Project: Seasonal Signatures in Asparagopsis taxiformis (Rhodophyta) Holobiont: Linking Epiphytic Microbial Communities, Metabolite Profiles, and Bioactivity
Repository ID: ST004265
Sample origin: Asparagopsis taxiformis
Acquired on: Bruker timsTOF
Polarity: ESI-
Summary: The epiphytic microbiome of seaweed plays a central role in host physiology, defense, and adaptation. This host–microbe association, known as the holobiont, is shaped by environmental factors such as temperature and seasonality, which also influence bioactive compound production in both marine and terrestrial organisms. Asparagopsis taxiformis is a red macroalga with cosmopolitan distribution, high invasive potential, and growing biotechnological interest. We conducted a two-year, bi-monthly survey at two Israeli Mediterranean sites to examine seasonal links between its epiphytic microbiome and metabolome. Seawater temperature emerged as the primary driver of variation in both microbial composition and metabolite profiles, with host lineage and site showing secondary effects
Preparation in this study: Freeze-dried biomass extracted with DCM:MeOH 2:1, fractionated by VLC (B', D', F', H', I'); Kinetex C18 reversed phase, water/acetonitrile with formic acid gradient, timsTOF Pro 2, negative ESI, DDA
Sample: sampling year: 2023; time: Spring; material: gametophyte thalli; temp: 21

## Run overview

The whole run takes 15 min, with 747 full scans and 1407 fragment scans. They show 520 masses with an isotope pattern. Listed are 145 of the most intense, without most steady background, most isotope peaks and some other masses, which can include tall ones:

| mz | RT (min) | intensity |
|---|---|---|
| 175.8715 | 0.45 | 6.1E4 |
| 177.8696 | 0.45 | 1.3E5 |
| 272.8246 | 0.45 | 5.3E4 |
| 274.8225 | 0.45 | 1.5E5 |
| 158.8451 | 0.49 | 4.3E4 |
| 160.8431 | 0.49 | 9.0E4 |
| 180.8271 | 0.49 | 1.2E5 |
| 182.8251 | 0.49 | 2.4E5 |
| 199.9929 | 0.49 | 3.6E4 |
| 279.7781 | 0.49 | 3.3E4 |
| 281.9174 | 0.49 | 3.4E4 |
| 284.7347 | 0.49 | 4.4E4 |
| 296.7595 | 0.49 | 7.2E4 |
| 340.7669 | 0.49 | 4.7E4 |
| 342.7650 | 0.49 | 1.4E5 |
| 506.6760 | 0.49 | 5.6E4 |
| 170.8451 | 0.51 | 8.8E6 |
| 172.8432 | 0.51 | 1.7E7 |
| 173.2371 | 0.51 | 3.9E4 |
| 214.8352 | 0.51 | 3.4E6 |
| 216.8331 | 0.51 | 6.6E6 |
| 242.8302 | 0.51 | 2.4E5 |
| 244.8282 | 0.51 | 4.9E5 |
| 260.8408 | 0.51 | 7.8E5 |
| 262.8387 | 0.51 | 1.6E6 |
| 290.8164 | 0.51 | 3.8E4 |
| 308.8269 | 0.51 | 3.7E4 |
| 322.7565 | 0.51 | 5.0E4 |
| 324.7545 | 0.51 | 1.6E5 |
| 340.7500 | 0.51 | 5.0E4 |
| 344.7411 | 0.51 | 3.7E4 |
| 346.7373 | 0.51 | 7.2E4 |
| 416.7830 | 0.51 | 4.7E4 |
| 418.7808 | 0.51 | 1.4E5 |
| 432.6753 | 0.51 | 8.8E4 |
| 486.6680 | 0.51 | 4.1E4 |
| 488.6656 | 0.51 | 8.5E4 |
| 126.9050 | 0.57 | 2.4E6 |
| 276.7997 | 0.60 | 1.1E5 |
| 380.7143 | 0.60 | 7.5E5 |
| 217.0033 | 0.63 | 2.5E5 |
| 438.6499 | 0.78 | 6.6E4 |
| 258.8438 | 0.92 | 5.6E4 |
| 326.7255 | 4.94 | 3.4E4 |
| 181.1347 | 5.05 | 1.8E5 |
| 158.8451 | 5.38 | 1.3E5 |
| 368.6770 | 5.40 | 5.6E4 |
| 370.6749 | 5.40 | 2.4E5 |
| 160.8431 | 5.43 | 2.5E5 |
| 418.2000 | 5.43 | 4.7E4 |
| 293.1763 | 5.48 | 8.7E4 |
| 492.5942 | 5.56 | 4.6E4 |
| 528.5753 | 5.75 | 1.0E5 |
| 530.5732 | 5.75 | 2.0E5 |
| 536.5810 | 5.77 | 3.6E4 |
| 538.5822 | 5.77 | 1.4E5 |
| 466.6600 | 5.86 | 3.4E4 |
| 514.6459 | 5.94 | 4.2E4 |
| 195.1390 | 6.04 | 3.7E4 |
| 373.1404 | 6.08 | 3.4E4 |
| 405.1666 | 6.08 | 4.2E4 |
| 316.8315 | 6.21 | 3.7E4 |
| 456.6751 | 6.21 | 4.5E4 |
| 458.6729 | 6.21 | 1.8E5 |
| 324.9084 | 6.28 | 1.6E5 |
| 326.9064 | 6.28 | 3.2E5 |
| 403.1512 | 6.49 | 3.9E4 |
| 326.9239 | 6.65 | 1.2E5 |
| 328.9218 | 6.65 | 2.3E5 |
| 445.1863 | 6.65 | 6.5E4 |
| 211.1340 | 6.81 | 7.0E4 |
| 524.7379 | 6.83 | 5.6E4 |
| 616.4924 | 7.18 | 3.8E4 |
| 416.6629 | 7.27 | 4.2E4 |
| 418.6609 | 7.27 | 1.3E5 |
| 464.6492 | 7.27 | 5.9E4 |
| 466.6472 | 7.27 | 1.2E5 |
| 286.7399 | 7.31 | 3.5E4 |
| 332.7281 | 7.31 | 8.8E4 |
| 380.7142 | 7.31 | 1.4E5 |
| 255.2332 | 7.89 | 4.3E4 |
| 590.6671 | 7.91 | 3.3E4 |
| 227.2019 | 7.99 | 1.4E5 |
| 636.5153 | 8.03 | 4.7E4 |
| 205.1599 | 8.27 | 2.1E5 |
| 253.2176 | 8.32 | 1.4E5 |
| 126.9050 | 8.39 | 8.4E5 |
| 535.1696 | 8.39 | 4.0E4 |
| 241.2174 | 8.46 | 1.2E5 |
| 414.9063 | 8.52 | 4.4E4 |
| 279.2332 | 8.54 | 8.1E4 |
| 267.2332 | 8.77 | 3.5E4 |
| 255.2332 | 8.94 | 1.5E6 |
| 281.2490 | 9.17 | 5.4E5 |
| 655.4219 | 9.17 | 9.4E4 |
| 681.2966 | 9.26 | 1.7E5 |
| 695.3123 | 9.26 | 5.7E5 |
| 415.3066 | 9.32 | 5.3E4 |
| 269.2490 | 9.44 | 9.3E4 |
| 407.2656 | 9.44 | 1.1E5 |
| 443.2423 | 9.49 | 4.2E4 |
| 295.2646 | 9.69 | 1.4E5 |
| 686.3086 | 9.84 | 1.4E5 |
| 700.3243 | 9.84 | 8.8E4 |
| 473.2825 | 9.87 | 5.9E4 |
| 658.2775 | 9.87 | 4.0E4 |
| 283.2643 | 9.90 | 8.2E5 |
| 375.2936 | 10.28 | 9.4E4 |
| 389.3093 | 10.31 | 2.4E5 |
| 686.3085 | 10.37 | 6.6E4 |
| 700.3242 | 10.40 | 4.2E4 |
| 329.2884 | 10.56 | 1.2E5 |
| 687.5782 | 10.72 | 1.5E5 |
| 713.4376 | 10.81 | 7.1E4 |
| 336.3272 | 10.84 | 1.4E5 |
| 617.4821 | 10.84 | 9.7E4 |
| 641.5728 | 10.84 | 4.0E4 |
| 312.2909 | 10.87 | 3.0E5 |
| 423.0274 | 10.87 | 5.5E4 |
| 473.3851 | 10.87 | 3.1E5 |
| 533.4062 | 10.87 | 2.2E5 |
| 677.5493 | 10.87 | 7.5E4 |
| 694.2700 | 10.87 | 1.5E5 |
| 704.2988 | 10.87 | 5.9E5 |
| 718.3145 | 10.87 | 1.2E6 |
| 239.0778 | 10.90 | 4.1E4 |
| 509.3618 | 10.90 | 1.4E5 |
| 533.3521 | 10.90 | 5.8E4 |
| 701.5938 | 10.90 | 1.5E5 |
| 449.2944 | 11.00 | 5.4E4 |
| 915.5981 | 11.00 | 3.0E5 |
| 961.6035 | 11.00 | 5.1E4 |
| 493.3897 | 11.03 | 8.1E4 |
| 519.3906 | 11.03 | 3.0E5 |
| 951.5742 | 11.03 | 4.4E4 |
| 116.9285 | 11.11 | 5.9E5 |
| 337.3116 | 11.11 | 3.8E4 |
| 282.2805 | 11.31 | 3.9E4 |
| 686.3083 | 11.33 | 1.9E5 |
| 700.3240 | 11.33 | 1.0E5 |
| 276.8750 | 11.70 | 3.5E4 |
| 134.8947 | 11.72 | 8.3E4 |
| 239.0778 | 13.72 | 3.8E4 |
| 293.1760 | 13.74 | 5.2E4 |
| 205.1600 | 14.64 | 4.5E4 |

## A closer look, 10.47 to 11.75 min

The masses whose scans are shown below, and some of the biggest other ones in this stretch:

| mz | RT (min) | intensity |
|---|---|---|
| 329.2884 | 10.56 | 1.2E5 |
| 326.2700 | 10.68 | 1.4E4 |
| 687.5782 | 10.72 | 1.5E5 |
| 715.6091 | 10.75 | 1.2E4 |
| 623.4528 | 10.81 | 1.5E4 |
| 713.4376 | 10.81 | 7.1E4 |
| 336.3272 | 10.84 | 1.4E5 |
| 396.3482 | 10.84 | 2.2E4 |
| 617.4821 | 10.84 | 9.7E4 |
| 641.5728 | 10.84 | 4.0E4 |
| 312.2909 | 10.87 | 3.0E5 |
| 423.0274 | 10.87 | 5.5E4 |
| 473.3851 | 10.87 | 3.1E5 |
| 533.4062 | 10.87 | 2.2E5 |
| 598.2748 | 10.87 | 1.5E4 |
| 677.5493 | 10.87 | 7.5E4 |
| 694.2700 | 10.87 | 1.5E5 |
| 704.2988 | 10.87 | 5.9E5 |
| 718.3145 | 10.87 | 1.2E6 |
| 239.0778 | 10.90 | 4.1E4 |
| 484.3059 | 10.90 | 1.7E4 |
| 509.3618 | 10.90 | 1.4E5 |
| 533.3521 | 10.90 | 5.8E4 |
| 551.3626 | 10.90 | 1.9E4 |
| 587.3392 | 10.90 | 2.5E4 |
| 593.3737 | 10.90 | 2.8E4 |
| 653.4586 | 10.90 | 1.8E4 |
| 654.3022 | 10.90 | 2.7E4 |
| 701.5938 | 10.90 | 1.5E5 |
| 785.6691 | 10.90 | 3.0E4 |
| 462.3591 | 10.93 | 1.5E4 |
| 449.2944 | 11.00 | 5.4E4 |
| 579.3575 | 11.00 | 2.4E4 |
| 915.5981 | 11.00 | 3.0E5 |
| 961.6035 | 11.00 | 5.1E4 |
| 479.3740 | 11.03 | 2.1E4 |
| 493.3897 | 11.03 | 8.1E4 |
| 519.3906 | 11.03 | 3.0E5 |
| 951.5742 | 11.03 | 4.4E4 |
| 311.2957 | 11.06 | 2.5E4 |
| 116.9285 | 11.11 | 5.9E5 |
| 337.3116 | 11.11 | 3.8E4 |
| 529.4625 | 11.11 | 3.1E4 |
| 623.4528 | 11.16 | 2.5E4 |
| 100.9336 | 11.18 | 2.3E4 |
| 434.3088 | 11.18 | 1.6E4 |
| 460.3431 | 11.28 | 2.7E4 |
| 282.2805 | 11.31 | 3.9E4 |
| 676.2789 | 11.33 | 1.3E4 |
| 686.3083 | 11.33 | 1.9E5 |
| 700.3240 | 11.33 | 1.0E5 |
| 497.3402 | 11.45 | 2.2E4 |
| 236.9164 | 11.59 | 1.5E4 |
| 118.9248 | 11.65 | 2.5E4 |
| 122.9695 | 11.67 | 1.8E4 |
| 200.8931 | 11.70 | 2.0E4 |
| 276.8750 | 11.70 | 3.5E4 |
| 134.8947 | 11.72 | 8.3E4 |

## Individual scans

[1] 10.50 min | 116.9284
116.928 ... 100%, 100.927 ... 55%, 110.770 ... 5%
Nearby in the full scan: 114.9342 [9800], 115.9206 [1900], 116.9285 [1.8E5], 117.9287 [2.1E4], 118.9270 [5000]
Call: Reads as inorganic or metal-containing ion. This scan alone may not settle the call. Confidence 0.78.

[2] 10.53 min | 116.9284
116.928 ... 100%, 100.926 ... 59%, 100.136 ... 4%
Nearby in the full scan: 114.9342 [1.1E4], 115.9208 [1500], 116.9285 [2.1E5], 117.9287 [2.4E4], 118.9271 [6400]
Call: Reads as inorganic or metal-containing ion. This scan alone may not settle the call. Confidence 0.78.

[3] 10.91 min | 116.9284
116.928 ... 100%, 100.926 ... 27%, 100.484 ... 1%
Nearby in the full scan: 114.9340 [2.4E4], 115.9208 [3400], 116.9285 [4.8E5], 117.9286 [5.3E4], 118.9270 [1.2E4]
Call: Reads as inorganic or metal-containing ion. This scan alone may not settle the call. Confidence 0.78.

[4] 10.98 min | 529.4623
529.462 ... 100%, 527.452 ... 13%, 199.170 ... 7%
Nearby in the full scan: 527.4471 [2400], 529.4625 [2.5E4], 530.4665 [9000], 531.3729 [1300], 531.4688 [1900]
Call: Tentative composition C35H61O3-. This scan alone may not settle the call.

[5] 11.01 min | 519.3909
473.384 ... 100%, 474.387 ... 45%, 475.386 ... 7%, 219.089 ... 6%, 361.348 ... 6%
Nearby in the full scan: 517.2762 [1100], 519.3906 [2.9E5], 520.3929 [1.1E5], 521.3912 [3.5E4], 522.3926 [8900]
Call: Tentative composition C28H55O8-. This scan alone may not settle the call. Confidence 0.80.
Fragment ions:
361.348 C25H45O-
473.384 C27H53O6- (loss of CH2O2)

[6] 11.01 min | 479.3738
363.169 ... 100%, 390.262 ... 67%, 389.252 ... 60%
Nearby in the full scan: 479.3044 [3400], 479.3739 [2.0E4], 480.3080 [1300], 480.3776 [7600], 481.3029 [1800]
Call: Tentative composition C29H51O5-. This scan alone may not settle the call. Much of the strong signal is not assigned to this ion.

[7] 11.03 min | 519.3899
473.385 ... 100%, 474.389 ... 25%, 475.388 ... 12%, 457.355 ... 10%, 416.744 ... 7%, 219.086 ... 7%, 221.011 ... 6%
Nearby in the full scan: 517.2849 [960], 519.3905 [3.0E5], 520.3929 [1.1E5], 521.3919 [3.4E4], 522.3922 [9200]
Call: Tentative composition C28H55O8-. This scan alone may not settle the call. Confidence 0.82.
Fragment ions:
457.355 C26H49O6- (loss of C2H6O2)
473.385 C27H53O6- (loss of CH2O2)

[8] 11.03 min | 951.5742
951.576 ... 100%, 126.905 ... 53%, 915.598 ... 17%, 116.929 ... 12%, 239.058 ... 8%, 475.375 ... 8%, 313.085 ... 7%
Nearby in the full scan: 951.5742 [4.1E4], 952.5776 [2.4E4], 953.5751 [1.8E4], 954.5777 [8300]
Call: Tentative composition C56H84ClO10-. Another ion of the same compound would help confirm this.

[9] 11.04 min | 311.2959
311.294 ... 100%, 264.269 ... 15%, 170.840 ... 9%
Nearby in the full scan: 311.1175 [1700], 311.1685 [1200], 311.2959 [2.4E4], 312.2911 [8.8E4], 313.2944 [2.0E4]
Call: The ion is C20H39O2-. This scan alone may not settle the call.

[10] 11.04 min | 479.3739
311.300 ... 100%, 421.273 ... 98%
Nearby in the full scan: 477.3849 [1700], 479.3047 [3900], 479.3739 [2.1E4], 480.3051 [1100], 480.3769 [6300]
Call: Tentative composition C29H51O5-. This scan alone may not settle the call. Much of the strong signal is not assigned to this ion.

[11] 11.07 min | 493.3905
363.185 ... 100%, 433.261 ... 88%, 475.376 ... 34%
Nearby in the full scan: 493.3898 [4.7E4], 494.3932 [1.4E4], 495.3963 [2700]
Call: Tentative composition C30H53O5-. Another ion of the same compound would help confirm this. Much of the strong signal is not assigned to this ion.

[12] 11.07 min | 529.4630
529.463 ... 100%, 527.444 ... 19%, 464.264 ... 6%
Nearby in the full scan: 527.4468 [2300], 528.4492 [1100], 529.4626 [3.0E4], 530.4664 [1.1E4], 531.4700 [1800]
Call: The ion is C35H61O3-. This scan alone may not settle the call.

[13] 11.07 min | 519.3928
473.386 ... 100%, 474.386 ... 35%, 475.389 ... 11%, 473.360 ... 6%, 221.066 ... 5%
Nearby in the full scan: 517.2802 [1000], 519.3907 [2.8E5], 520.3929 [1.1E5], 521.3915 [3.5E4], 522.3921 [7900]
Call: Tentative composition C28H55O8-. This scan alone may not settle the call. Confidence 0.82.
Fragment ions:
473.386 C27H53O6- (loss of CH2O2)

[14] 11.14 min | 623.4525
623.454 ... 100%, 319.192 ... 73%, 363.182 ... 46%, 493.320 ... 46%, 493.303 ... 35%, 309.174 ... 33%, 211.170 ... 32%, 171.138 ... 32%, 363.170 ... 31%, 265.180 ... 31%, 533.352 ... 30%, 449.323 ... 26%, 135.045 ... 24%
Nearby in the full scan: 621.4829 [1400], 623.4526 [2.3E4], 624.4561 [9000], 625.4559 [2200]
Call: Tentative composition C36H63O8-. This scan alone may not settle the call.

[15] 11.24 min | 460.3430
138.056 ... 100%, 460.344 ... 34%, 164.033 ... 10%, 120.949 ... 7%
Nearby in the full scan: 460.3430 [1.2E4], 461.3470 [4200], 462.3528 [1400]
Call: Tentative composition C28H46NO4-. Confidence 0.54.
Ranked candidates for C28H47NO4 [M-H]-:
CC(=CCOC(=O)CCC1=C(C)C(O)=NC1=O)CCCC(C)CCCC(C)CCCC(C)C (0.45)
other (0.55)
Fragment ions:
138.056 C7H8NO2-
460.344 C28H46NO4- (precursor)

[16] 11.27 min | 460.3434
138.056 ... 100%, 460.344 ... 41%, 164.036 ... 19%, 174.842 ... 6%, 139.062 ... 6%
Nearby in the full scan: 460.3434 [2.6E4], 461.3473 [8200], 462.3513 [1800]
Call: Tentative composition C28H46NO4-. Confidence 0.54.
Ranked candidates for C28H47NO4 [M-H]-:
CC(=CCOC(=O)CCC1=C(C)C(O)=NC1=O)CCCC(C)CCCC(C)CCCC(C)C (0.45)
other (0.55)
Fragment ions:
138.056 C7H8NO2-
164.036 C8H6NO3-
460.344 C28H46NO4- (precursor)

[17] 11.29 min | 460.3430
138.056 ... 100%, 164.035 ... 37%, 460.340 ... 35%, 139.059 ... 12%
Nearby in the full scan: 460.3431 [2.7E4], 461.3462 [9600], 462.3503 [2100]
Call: Tentative composition C28H46NO4-. Confidence 0.54.
Ranked candidates for C28H47NO4 [M-H]-:
CC(=CCOC(=O)CCC1=C(C)C(O)=NC1=O)CCCC(C)CCCC(C)CCCC(C)C (0.45)
other (0.55)
Fragment ions:
138.056 C7H8NO2-
164.035 C8H6NO3-
460.340 C28H46NO4- (precursor)

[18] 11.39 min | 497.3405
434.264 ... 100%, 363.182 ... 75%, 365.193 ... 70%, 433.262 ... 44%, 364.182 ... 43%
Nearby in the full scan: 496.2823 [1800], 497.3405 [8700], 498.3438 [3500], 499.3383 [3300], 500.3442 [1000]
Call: Tentative composition C29H50ClO4-. Another ion of the same compound would help confirm this. Much of the strong signal is not assigned to this ion.

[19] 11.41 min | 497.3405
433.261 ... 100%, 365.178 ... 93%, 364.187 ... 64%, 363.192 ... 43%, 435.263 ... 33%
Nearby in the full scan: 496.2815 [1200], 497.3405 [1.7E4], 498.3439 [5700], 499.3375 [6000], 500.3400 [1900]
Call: Tentative composition C29H50ClO4-. Another ion of the same compound would help confirm this. Much of the strong signal is not assigned to this ion.

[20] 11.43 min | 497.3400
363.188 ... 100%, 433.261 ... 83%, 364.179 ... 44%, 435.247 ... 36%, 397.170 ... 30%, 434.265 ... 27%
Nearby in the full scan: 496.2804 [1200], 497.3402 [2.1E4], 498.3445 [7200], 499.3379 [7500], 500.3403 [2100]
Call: Tentative composition C29H50ClO4-. Another ion of the same compound would help confirm this. Much of the strong signal is not assigned to this ion.

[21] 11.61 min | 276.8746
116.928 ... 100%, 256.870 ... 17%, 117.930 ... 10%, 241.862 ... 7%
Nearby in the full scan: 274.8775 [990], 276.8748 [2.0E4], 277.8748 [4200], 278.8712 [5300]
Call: Reads as inorganic or metal-containing ion. Confidence 0.80.

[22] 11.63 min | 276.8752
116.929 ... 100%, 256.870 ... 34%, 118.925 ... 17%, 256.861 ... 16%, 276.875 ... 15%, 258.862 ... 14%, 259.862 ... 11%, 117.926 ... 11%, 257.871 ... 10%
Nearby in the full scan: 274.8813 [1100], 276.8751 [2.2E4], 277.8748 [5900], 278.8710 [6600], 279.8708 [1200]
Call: Reads as inorganic or metal-containing ion. Confidence 0.80.

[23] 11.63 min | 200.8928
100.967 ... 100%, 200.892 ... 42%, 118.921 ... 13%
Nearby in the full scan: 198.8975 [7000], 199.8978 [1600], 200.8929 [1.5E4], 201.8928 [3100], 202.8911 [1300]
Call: Reads as inorganic or metal-containing ion. This scan alone may not settle the call. Confidence 0.78.

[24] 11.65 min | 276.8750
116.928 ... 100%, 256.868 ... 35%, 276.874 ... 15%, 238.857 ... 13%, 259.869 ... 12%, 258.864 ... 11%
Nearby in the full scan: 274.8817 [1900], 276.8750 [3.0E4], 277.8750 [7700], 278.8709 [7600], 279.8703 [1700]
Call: Reads as inorganic or metal-containing ion. Confidence 0.80.

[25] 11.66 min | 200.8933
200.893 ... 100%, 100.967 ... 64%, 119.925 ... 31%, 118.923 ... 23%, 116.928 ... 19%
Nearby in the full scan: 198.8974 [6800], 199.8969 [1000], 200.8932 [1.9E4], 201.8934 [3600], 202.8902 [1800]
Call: Reads as inorganic or metal-containing ion. This scan alone may not settle the call. Confidence 0.78.

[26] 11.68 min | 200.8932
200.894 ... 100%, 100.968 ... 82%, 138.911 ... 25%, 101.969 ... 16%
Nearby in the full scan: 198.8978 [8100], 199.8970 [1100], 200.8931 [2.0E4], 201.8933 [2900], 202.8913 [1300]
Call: Reads as inorganic or metal-containing ion. Confidence 0.80.

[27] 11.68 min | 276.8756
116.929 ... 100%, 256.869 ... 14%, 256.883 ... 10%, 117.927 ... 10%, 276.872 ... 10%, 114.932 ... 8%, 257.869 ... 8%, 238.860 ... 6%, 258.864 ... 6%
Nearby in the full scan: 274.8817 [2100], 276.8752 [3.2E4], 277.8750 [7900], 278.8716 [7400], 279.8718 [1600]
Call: Reads as inorganic or metal-containing ion. Confidence 0.80.

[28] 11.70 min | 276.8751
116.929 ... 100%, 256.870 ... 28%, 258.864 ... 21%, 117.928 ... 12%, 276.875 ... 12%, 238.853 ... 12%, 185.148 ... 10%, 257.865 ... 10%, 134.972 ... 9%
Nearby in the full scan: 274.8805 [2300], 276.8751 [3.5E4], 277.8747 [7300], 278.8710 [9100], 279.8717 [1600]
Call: Reads as inorganic or metal-containing ion. Confidence 0.80.

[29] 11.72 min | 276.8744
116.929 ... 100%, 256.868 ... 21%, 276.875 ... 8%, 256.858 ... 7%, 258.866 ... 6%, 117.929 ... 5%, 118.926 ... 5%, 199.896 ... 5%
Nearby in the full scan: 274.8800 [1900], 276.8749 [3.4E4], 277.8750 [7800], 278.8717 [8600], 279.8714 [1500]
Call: Reads as inorganic or metal-containing ion. Confidence 0.80.

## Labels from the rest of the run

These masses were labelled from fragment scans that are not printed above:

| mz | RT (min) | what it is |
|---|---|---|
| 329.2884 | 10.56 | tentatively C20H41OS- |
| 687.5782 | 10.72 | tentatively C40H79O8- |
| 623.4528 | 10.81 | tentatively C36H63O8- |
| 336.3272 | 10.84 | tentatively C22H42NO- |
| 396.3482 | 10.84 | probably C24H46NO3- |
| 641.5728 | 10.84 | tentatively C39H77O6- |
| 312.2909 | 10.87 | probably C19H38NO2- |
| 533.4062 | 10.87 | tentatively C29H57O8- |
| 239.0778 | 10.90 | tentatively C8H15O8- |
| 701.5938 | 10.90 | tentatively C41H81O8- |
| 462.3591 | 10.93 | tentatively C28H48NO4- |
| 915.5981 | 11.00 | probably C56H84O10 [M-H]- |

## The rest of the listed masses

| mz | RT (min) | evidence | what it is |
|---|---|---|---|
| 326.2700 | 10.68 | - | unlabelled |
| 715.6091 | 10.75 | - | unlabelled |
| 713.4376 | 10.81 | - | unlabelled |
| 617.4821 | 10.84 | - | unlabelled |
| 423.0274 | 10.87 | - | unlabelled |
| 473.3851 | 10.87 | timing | probably [M-H]- of the molecule that gives 533.4062 (tentatively C27H54O6) |
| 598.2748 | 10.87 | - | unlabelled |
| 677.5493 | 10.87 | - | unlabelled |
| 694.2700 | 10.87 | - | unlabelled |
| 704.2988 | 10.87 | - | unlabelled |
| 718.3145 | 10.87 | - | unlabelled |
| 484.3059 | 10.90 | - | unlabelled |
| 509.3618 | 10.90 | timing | probably [M+Cl]- of the molecule that gives 533.4062 (tentatively C27H54O6) |
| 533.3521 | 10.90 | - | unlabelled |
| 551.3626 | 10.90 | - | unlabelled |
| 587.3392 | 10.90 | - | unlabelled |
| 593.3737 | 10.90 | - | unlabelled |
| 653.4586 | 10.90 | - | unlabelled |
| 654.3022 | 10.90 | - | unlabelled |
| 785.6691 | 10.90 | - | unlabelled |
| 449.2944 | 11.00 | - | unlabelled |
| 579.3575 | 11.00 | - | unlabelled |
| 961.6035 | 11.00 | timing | probably [M+HCOO]- of the molecule that gives 915.5981 (C56H84O10) |
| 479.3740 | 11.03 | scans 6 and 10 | tentatively C29H51O5- (the spectrum may be mixed) |
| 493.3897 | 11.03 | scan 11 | tentatively C30H53O5- (the spectrum may be mixed) |
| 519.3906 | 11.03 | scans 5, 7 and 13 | tentatively C28H55O8- |
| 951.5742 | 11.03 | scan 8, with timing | probably [M+Cl]- of the molecule that gives 915.5981 (C56H84O10) |
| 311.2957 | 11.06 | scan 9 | probably C20H39O2- |
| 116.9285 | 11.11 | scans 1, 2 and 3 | probably an inorganic or metal-containing ion |
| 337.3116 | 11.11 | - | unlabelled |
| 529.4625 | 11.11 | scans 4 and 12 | tentatively C35H61O3- |
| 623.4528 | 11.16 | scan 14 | tentatively C36H63O8- |
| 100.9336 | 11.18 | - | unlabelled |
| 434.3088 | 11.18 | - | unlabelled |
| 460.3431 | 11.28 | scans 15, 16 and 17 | tentatively C28H46NO4- |
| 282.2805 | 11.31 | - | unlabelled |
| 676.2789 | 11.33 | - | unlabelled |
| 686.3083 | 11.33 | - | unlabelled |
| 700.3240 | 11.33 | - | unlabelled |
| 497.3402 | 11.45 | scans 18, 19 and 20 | tentatively C29H50ClO4- (the spectrum may be mixed) |
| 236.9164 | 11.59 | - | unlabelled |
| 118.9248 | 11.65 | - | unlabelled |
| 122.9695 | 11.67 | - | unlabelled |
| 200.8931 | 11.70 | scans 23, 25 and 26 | probably an inorganic or metal-containing ion |
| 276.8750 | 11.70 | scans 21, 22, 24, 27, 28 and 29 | probably an inorganic or metal-containing ion |
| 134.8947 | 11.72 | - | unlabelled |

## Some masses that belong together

- At 10.87 min, 3 masses probably come from one molecule, C27H54O6: 533.4062 [M+CH3COO]-, 473.3851 [M-H]- and 509.3618 [M+Cl]-.
- At 11.00 min, 3 masses probably come from one molecule, C56H84O10: 915.5981 [M-H]-, 961.6035 [M+HCOO]- and 951.5742 [M+Cl]-.